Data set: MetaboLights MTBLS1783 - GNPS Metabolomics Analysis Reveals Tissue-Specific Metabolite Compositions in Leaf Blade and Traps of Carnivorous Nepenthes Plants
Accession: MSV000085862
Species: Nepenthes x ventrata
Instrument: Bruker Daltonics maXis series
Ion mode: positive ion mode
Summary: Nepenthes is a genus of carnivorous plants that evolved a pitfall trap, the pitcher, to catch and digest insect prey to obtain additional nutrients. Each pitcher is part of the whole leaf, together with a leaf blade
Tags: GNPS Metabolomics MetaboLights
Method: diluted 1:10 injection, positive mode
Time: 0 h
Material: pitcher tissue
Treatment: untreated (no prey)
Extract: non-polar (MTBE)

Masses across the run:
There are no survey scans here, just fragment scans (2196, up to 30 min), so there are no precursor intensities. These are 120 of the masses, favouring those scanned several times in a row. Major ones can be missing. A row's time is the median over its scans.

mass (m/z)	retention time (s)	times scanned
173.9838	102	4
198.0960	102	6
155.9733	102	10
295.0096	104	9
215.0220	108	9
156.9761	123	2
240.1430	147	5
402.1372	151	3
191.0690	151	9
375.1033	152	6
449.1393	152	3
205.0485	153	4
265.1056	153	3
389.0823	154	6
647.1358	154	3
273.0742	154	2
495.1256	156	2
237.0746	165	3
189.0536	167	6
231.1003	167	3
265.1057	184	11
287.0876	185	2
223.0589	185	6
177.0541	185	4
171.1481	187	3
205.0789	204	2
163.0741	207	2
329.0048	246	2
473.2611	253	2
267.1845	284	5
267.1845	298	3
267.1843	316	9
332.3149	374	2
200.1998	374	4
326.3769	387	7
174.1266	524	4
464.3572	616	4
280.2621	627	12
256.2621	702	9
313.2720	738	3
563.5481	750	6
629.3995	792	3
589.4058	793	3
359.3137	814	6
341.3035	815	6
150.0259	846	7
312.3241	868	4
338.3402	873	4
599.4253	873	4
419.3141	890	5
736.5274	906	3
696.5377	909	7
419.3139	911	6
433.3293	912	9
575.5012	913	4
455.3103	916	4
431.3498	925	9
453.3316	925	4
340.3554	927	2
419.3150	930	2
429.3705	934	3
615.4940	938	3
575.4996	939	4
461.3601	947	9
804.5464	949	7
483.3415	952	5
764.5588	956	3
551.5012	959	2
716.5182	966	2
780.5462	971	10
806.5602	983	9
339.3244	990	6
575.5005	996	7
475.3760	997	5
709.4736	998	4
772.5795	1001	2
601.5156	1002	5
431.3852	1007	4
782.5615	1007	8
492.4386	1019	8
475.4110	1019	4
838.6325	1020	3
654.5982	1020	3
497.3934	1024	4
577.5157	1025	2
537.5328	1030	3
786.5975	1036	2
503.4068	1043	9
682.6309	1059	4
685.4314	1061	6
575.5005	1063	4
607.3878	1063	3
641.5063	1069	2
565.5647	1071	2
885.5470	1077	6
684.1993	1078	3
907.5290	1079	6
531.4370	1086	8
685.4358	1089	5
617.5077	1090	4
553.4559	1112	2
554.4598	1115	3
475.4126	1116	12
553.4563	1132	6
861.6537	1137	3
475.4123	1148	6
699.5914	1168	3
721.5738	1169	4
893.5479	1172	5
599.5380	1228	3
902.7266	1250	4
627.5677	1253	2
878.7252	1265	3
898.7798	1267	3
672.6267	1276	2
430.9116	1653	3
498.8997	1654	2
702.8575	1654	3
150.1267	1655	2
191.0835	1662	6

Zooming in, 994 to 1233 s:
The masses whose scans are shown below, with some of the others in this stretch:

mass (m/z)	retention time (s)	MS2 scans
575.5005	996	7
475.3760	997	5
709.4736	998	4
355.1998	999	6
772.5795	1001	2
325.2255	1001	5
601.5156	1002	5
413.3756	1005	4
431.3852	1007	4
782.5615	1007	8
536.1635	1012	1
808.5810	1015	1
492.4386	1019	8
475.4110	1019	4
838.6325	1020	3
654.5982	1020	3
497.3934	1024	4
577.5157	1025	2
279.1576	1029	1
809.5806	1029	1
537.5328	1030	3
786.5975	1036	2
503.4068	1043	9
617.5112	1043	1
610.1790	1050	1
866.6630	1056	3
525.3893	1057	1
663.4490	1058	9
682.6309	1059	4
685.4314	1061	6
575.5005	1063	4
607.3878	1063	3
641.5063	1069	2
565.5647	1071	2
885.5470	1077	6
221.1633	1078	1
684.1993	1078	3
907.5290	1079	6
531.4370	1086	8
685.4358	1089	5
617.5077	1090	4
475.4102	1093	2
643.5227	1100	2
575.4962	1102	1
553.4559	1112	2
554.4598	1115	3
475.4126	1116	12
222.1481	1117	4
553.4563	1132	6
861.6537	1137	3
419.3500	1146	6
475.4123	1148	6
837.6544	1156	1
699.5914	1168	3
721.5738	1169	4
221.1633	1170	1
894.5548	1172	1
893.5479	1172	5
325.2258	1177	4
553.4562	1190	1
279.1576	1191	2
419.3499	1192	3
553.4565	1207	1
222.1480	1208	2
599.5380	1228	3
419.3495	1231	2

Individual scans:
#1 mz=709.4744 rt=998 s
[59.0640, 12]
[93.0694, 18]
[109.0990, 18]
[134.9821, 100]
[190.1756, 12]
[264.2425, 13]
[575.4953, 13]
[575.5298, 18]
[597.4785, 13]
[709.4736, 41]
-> Ion C38H71NaO8P+, likely [M+Na]+ of C38H71O8P; structure open. (p = 0.75).
Peak formulas, by exact mass:
93.0694: C7H9+
134.9821: CH5NaO4P+
709.4736: C38H71NaO8P+ (precursor)
Candidates for C38H71O8P [M+Na]+, with the chance of each:
CCCCC=CCC=CCCCCCCCC(=O)OC(COC(=O)CCCCCCCCCCCCCCCC)COP(=O)(O)OC (6%)
CCCCCC=CCC=CCCCCCCCCCC(=O)OC(COC(=O)CCCCCCCCCCCCC)COP(=O)(O)OC (5%)
CCCC=CCCCCCCCC(=O)OCC(COP(=O)(O)OC)OC(=O)CCCCCCCCCC=CCCCCCCCCC (5%)
CCCCCC=CCC=CCCCCCCCC(=O)OC(COC(=O)CCCCCCCCCCCCCCC)COP(=O)(O)OC (5%)
CCCCCCC=CCC=CCCCCCCCCCC(=O)OC(COC(=O)CCCCCCCCCCCC)COP(=O)(O)OC (5%)
none of these (74%)

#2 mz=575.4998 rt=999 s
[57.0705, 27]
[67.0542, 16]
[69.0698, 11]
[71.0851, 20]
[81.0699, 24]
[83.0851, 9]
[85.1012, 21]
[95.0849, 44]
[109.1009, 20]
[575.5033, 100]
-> Ion C37H67O4+, likely [M+H-H2O]+ of C37H68O5; structure open. (p = 0.94).
Peak formulas, by exact mass:
57.0705: C4H9+
67.0542: C5H7+
69.0698: C5H9+
71.0851: C5H11+
81.0699: C6H9+
83.0851: C6H11+
85.1012: C6H13+
95.0849: C7H11+
109.1009: C8H13+
575.5033: C37H67O4+ (precursor)

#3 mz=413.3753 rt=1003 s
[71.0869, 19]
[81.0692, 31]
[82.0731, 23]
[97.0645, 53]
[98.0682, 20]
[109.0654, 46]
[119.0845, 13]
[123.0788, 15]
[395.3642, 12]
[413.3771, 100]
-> Ion formula C29H49O+; adduct and structure open.

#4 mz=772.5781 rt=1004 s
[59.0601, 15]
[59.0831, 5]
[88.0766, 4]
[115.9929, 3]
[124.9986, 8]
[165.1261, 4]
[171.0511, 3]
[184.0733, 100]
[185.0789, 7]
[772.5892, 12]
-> The ion is best explained as C43H83NO8P+.
Peak formulas, by exact mass:
124.9986: C2H6O4P+
165.1261: C11H17O+
184.0733: C5H15NO4P+
772.5892: C43H83NO8P+ (precursor)

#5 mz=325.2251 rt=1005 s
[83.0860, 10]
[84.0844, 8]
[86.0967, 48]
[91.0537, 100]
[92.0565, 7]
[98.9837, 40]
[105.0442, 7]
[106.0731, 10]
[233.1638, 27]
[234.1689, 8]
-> Likely Denatonium, CC[N+](CC)(CC(=O)Nc1c(C)cccc1C)Cc1ccccc1 (C21H29N2O, [M]+). This scan alone may not settle the call. (p = 0.84).
Peak formulas, by exact mass:
83.0860: C6H11+
86.0967: C5H12N+
91.0537: C7H7+ benzyl/tropylium
105.0442: C6H5N2+
233.1638: C14H21N2O+ loss of C7H8
Candidates for C21H29N2O [M]+, with the chance of each:
Denatonium, CC[N+](CC)(CC(=O)Nc1c(C)cccc1C)Cc1ccccc1 (84%)
none of these (16%)

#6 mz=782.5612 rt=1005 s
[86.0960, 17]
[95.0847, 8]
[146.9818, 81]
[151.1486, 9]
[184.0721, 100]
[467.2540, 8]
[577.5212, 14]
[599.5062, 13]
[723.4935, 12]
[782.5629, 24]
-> Best ion formula, uncertain: C42H82NNaO8P+. (p = 0.79). Class: Glycerophospholipids.
Peak formulas, by exact mass:
86.0960: C5H12N+
95.0847: C7H11+
146.9818: C2H5NaO4P+
151.1486: C11H19+
467.2540: C23H41NaO6P+
723.4935: C39H73NaO8P+ loss of C3H9N
782.5629: C42H82NNaO8P+ (precursor)

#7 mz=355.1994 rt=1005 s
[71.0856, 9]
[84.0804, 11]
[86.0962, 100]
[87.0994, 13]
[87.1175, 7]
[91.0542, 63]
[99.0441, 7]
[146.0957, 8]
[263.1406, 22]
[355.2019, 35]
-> Ion formula C21H27N2O3+; adduct and structure open. This scan alone may not settle the call. (p = 0.93).
Peak formulas, by exact mass:
71.0856: C5H11+
84.0804: C5H10N+
86.0962: C5H12N+
87.1175: C6H15+
91.0542: C7H7+
99.0441: C5H7O2+
146.0957: C10H12N+
355.2019: C21H27N2O3+ (precursor)

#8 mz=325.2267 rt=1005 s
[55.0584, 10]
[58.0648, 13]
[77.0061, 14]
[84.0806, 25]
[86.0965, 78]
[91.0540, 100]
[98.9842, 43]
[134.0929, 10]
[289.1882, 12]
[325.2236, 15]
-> Ion formula C21H29N2O+; adduct and structure open. This scan alone may not settle the call. (p = 0.90).
Peak formulas, by exact mass:
58.0648: C3H8N+
84.0806: C5H10N+
86.0965: C5H12N+
91.0540: C7H7+
325.2236: C21H29N2O+ (precursor)

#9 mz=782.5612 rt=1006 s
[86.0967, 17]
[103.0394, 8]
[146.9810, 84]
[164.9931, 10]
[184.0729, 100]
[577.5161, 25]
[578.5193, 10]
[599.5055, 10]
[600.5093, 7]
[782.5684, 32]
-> Ion formula C42H82NNaO8P+; adduct and structure open. (p = 0.97). Class: Glycerophospholipids.
Peak formulas, by exact mass:
86.0967: C5H12N+
103.0394: C4H7O3+
146.9810: C2H5NaO4P+
782.5684: C42H82NNaO8P+ (precursor)

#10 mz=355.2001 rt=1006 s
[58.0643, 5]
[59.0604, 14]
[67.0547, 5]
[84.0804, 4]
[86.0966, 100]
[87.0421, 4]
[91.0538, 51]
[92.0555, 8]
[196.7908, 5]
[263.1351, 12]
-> Ion formula C21H27N2O3+; adduct and structure open. This scan alone may not settle the call. (p = 0.93).
Peak formulas, by exact mass:
58.0643: C3H8N+
59.0604: C2H7N2+
67.0547: C5H7+
86.0966: C5H12N+
91.0538: C7H7+

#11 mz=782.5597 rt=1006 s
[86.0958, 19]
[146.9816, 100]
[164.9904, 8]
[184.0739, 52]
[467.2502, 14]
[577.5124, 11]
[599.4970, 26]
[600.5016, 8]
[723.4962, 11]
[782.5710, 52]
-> Tentatively the lipid PC 34:1 (C42H82NO8P, [M+Na]+). This scan alone may not settle the call. (p = 0.67).
Peak formulas, by exact mass:
86.0958: C5H12N+
146.9816: C2H5NaO4P+
782.5710: C42H82NNaO8P+ (precursor)

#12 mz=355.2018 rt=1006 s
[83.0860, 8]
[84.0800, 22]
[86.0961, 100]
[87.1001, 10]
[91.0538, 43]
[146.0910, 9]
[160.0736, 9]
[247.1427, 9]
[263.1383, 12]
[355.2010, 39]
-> By mass alone: 91.0538 C7H7+, 86.0961 C5H12N+, 84.0800 C5H10N+, 83.0860 C6H11+.

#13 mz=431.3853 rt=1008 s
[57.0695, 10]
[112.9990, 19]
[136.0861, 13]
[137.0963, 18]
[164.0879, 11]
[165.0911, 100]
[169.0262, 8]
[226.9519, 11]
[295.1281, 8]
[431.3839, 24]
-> Ion formula C29H51O2+; adduct and structure open. (p = 0.99).
Peak formulas, by exact mass:
57.0695: C4H9+
137.0963: C9H13O+
165.0911: C10H13O2+
431.3839: C29H51O2+ (precursor)

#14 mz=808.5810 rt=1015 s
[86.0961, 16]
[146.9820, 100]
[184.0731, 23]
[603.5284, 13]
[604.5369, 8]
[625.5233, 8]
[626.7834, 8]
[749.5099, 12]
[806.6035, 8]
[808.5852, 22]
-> Best ion formula, uncertain: C44H84NNaO8P+. (p = 0.77). Class: Glycerophospholipids.
Peak formulas, by exact mass:
86.0961: C5H12N+
146.9820: C2H5NaO4P+
749.5099: C41H75NaO8P+ loss of C3H9N
808.5852: C44H84NNaO8P+ (precursor)

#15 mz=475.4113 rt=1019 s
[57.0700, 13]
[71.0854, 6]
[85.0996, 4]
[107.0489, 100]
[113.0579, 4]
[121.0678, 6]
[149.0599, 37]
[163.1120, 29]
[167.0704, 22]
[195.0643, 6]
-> [M+H]+ of C31H54O3; a weak lead is octadecyl 3-(3-tert-butyl-4-hydroxyphenyl)propanoate, CCCCCCCCCCCCCCCCCCOC(=O)CCc1ccc(O)c(C(C)(C)C)c1 or something close to it. (p = 0.52).
Peak formulas, by exact mass:
57.0700: C4H9+
71.0854: C5H11+
107.0489: C7H7O+
149.0599: C9H9O2+
163.1120: C11H15O+
167.0704: C9H11O3+
Candidates for C31H54O3 [M+H]+, with the chance of each:
octadecyl 3-(3-tert-butyl-4-hydroxyphenyl)propanoate, CCCCCCCCCCCCCCCCCCOC(=O)CCc1ccc(O)c(C(C)(C)C)c1 (41%)
tetradecyl 3-(3,5-ditert-butyl-4-hydroxyphenyl)propanoate, CCCCCCCCCCCCCCOC(=O)CCc1cc(C(C)(C)C)c(O)c(C(C)(C)C)c1 (4%)
none of these (55%)

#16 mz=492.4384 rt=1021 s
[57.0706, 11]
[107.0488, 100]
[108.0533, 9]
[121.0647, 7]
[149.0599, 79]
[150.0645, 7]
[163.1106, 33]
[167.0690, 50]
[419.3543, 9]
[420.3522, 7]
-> Comes out with scan 15, and together they fit one molecule, C31H54O3, as [M+H]+ there and [M+NH4]+ here. So this ion is probably C31H58NO3+.
Peak formulas, by exact mass:
57.0706: C4H9+
107.0488: C7H7O+
121.0647: C8H9O+
149.0599: C9H9O2+
163.1106: C11H15O+

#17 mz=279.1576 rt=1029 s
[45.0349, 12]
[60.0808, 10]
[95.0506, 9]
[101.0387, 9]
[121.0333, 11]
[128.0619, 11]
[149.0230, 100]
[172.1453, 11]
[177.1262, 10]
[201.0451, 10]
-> Ion C16H23O4+, likely [M+H]+ of C16H22O4; structure open. (p = 0.91).
Peak formulas, by exact mass:
101.0387: C8H5+
128.0619: C10H8+•
149.0230: C8H5O3+
177.1262: C12H17O+
Candidates for C16H22O4 [M+H]+, with the chance of each:
Dibutyl phthalate, CCCCOC(=O)c1ccccc1C(=O)OCCCC (39%)
Diisobutyl phthalate, CC(C)COC(=O)c1ccccc1C(=O)OCC(C)C (4%)
none of these (57%)

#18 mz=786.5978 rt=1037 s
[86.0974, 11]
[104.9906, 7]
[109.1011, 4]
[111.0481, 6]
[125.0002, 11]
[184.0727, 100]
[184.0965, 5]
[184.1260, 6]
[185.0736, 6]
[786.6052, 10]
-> [M+H]+ of PC 36:2, C44H84NO8P (rule-based lipid annotation).
Peak formulas, by exact mass:
109.1011: C8H13+
125.0002: C2H6O4P+
184.0727: C5H15NO4P+
184.0965: C9H14NO3+
786.6052: C44H85NO8P+ (precursor)

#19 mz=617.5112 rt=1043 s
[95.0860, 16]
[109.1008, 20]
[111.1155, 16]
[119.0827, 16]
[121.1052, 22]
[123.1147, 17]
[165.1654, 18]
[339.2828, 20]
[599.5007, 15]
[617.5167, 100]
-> Ion formula C39H69O5+; adduct and structure open.

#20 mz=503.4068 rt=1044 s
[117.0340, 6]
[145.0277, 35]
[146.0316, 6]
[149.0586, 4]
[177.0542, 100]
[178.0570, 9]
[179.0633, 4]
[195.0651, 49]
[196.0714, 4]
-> Ion formula C32H55O4+; adduct and structure open. (p = 0.96).
Peak formulas, by exact mass:
117.0340: C8H5O+
145.0277: C9H5O2+
177.0542: C10H9O3+
195.0651: C10H11O4+

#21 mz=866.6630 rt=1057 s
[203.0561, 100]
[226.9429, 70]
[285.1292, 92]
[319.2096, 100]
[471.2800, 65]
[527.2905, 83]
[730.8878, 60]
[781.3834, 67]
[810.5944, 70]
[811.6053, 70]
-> Best ion formula, uncertain: C48H93NNaO10+.

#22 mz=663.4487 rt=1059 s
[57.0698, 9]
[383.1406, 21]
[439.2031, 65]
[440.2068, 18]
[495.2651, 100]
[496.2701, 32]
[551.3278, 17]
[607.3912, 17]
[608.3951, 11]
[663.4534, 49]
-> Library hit: Tris(2,4-di-tert-butylphenyl)phosphate; C42H63O4P; [M+H]+; CC(C)(C)c1ccc(OP(=O)(Oc2ccc(C(C)(C)C)cc2C(C)(C)C)Oc2ccc(C(C)(C)C)cc2C(C)(C)C)c(C(C)(C)C)c1.
Peak formulas, by exact mass:
383.1406: C22H24O4P+
439.2031: C26H32O4P+
495.2651: C30H40O4P+
551.3278: C34H48O4P+
607.3912: C38H56O4P+ loss of C4H8
608.3951: C38H57O4P+•
663.4534: C42H64O4P+ (precursor)

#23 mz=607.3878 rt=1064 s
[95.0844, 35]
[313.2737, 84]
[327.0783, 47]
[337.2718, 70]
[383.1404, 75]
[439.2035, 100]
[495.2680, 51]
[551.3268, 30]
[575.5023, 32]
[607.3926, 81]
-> Ion C38H56O4P+, likely [M+H]+ of C38H55O4P; structure open. (p = 0.92).
Peak formulas, by exact mass:
95.0844: C7H11+
327.0783: C18H16O4P+
383.1404: C22H24O4P+
439.2035: C26H32O4P+
551.3268: C34H48O4P+ loss of C4H8
607.3926: C38H56O4P+ (precursor)
Candidates for C38H55O4P [M+H]+, with the chance of each:
CC(C)(C)c1ccc(OP(=O)(Oc2ccc(C(C)(C)C)cc2C(C)(C)C)Oc2ccc(C(C)(C)C)cc2C(C)(C)C)cc1 (in silico) (12%)
(2-tert-butylphenyl) bis(2,4-ditert-butylphenyl) phosphate, CC(C)(C)c1ccc(OP(=O)(Oc2ccccc2C(C)(C)C)Oc2ccc(C(C)(C)C)cc2C(C)(C)C)c(C(C)(C)C)c1 (3%)
none of these (85%)

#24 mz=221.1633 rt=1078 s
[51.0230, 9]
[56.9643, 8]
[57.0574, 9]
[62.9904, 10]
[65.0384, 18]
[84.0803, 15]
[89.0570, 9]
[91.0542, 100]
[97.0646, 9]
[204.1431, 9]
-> Ion formula C13H21N2O+; adduct and structure open. (p = 0.99).
Peak formulas, by exact mass:
51.0230: C4H3+
65.0384: C5H5+
84.0803: C5H10N+
91.0542: C7H7+
97.0646: C6H9O+

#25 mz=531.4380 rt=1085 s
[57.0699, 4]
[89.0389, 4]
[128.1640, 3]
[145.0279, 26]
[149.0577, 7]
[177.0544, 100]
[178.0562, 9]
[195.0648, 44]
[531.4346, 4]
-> Ion formula C34H59O4+; adduct and structure open. (p = 0.99). Class: Cinnamic acids and derivatives.
Peak formulas, by exact mass:
145.0279: C9H5O2+
177.0544: C10H9O3+
195.0648: C10H11O4+
531.4346: C34H59O4+ (precursor)

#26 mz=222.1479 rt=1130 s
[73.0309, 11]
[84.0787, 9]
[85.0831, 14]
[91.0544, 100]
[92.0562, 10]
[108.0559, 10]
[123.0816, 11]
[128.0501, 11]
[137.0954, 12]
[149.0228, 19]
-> Best ion formula, uncertain: C13H20NO2+. (p = 0.80).
Peak formulas, by exact mass:
91.0544: C7H7+
137.0954: C9H13O+ loss of C4H7NO

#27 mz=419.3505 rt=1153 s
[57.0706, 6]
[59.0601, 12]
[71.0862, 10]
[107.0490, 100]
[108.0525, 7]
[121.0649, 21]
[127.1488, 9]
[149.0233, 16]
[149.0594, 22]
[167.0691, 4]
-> Ion C27H47O3+, likely [M+H]+ of C27H46O3; structure open. (p = 0.95).
Peak formulas, by exact mass:
57.0706: C4H9+
71.0862: C5H11+
107.0490: C7H7O+
121.0649: C8H9O+
127.1488: C9H19+
149.0594: C9H9O2+
167.0691: C9H11O3+
Candidates for C27H46O3 [M+H]+, with the chance of each:
octadecyl 3-(4-hydroxyphenyl)propanoate, CCCCCCCCCCCCCCCCCCOC(=O)CCc1ccc(O)cc1 (34%)
3-(4-octadecoxyphenyl)propanoic acid, CCCCCCCCCCCCCCCCCCOc1ccc(CCC(=O)O)cc1 (4%)
none of these (62%)

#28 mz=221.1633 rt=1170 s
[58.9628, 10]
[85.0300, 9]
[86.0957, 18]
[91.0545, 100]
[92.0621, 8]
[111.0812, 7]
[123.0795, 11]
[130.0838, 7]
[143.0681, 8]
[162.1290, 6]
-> Ion C13H21N2O+, likely [M+H]+ of C13H20N2O; structure open. (p = 0.93). Class: Benzene and substituted derivatives.
Peak formulas, by exact mass:
86.0957: C5H12N+
91.0545: C7H7+
111.0812: C7H11O+
123.0795: C8H11O+ loss of C5H10N2
Candidates for C13H20N2O [M+H]+, with the chance of each:
N-(5-aminopentyl)-2-phenylacetamide, NCCCCCNC(=O)Cc1ccccc1 (in silico) (22%)
none of these (78%)

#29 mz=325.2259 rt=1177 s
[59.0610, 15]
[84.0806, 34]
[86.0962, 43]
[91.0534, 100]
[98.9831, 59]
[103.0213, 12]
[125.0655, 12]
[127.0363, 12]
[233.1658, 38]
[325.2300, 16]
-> Ion formula C21H29N2O+; adduct and structure open. (p = 0.99).
Peak formulas, by exact mass:
59.0610: C2H7N2+
84.0806: C5H10N+
86.0962: C5H12N+
91.0534: C7H7+
325.2300: C21H29N2O+ (precursor)

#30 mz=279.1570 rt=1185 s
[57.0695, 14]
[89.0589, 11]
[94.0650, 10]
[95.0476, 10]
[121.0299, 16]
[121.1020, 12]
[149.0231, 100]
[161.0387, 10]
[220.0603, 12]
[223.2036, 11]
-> Ion C16H23O4+, likely [M+H]+ of C16H22O4; structure open. (p = 0.92).
Peak formulas, by exact mass:
57.0695: C4H9+
149.0231: C8H5O3+
Candidates for C16H22O4 [M+H]+, with the chance of each:
Dibutyl phthalate, CCCCOC(=O)c1ccccc1C(=O)OCCCC (29%)
Diisobutyl phthalate, CC(C)COC(=O)c1ccccc1C(=O)OCC(C)C (9%)
Butyl isobutyl phthalate, CCCCOC(=O)c1ccccc1C(=O)OCC(C)C (4%)
Octyl hydrogen phthalate, CCCCCCCCOC(=O)c1ccccc1C(=O)O (4%)
none of these (54%)

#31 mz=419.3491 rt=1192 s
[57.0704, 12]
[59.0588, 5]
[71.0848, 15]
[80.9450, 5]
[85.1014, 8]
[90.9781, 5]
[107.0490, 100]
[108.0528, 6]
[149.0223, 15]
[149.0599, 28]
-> Ion C27H47O3+, likely [M+H]+ of C27H46O3; structure open. (p = 0.96).
Peak formulas, by exact mass:
57.0704: C4H9+
71.0848: C5H11+
85.1014: C6H13+
107.0490: C7H7O+
149.0599: C9H9O2+
Candidates for C27H46O3 [M+H]+, with the chance of each:
octadecyl 3-(4-hydroxyphenyl)propanoate, CCCCCCCCCCCCCCCCCCOC(=O)CCc1ccc(O)cc1 (34%)
3-(4-octadecoxyphenyl)propanoic acid, CCCCCCCCCCCCCCCCCCOc1ccc(CCC(=O)O)cc1 (4%)
none of these (62%)

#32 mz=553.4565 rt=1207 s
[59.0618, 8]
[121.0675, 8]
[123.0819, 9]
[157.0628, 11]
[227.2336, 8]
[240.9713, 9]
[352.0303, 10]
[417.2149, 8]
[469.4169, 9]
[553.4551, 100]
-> Best ion formula, uncertain: C35H62NaO3+. Another ion of the same compound would help confirm this.

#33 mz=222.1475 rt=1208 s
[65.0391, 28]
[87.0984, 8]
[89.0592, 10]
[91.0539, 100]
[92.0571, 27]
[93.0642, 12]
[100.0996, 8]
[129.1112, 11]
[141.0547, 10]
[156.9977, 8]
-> Ion formula C13H20NO2+; adduct and structure open. (p = 0.96). Class: Benzene and substituted derivatives.
Peak formulas, by exact mass:
65.0391: C5H5+
91.0539: C7H7+

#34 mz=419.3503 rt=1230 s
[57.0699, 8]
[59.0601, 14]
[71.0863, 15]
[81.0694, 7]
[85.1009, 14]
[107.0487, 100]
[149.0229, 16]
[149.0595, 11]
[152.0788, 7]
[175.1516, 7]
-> Ion C27H47O3+, likely [M+H]+ of C27H46O3; structure open. (p = 0.96).
Peak formulas, by exact mass:
57.0699: C4H9+
71.0863: C5H11+
81.0694: C6H9+
85.1009: C6H13+
107.0487: C7H7O+
149.0595: C9H9O2+
Candidates for C27H46O3 [M+H]+, with the chance of each:
octadecyl 3-(4-hydroxyphenyl)propanoate, CCCCCCCCCCCCCCCCCCOC(=O)CCc1ccc(O)cc1 (34%)
3-(4-octadecoxyphenyl)propanoic acid, CCCCCCCCCCCCCCCCCCOc1ccc(CCC(=O)O)cc1 (4%)
none of these (62%)

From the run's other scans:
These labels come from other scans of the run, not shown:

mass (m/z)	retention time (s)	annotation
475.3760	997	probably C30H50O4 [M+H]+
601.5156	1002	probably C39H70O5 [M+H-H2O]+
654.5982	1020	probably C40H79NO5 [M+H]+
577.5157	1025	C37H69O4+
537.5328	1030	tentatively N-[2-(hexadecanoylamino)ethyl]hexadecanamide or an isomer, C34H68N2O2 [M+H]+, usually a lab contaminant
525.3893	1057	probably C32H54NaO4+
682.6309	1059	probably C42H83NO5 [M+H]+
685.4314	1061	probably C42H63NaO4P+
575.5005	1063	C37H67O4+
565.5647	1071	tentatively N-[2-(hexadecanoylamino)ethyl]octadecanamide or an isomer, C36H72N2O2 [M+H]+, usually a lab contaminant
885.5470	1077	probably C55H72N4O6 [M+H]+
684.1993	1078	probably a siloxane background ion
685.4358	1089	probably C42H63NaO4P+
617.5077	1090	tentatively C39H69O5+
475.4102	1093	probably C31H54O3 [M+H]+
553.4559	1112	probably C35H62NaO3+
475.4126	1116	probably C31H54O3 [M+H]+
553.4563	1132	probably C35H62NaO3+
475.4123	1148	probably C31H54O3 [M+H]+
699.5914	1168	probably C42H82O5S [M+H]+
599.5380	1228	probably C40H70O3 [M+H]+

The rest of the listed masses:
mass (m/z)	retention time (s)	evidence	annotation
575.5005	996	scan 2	probably C37H68O5 [M+H-H2O]+
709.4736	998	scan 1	probably C38H71O8P [M+Na]+
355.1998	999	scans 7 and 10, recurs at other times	probably C21H27N2O3+ (perhaps background, or a peak's tail)
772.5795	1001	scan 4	C43H83NO8P+
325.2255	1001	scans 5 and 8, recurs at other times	likely Denatonium, C21H29N2O [M]+, usually a lab contaminant (perhaps background, or a peak's tail)
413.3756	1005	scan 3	probably C29H49O+
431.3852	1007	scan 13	C29H51O2+
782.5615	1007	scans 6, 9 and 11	tentatively PC 34:1, C42H82NO8P [M+Na]+
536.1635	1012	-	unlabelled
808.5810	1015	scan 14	tentatively C44H84NNaO8P+
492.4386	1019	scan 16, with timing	probably [M+NH4]+ of the molecule that gives 475.4110 (C31H54O3), usually a lab contaminant
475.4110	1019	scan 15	tentatively octadecyl 3-(3-tert-butyl-4-hydroxyphenyl)propanoate or an isomer, C31H54O3 [M+H]+, usually a lab contaminant
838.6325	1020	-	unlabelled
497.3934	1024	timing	probably [M+Na]+ of the molecule that gives 475.4110 (C31H54O3), usually a lab contaminant
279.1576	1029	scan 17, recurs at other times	probably C16H22O4 [M+H]+ (perhaps background, or a peak's tail)
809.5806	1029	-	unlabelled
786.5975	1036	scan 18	PC 36:2, C44H84NO8P [M+H]+
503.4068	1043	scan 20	C32H55O4+
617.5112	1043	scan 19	probably C39H69O5+
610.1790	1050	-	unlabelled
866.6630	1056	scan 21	tentatively C48H93NNaO10+
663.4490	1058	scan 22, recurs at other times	putatively Tris(2,4-di-tert-butylphenyl)phosphate, C42H63O4P [M+H]+, usually a lab contaminant (perhaps background, or a peak's tail)
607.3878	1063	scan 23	probably C38H55O4P [M+H]+
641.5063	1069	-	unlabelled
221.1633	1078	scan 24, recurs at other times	C13H21N2O+ (perhaps background, or a peak's tail)
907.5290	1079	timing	probably [M+Na]+ of the molecule that gives 885.5470 (C55H72N4O6)
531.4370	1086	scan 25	C34H59O4+
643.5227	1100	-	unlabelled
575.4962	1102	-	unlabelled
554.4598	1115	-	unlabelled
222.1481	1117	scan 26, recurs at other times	tentatively C13H20NO2+ (perhaps background, or a peak's tail)
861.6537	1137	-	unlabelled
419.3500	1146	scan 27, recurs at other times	probably C27H46O3 [M+H]+ (perhaps background, or a peak's tail)
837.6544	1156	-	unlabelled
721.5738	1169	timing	probably [M+Na]+ of the molecule that gives 699.5914 (C42H82O5S)
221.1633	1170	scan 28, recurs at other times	probably C13H20N2O [M+H]+ (perhaps background, or a peak's tail)
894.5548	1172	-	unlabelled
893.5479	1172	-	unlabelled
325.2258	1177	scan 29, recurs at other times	C21H29N2O+ (perhaps background, or a peak's tail)
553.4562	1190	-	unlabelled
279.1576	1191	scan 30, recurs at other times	probably C16H22O4 [M+H]+ (perhaps background, or a peak's tail)
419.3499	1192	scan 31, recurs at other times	probably C27H46O3 [M+H]+ (perhaps background, or a peak's tail)
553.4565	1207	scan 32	tentatively C35H62NaO3+
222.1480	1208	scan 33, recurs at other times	C13H20NO2+ (perhaps background, or a peak's tail)
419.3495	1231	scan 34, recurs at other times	probably C27H46O3 [M+H]+ (perhaps background, or a peak's tail)

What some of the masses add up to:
- At 1019 s, 3 masses probably come from one molecule, tentatively octadecyl 3-(3-tert-butyl-4-hydroxyphenyl)propanoate or an isomer (C31H54O3), usually a lab contaminant: 475.4110 [M+H]+, 497.3934 [M+Na]+ and 492.4386 [M+NH4]+.
- At 1077 s, 2 masses probably come from one molecule, C55H72N4O6: 885.5470 [M+H]+ and 907.5290 [M+Na]+.
- At 1168 s, 2 masses probably come from one molecule, C42H82O5S: 699.5914 [M+H]+ and 721.5738 [M+Na]+.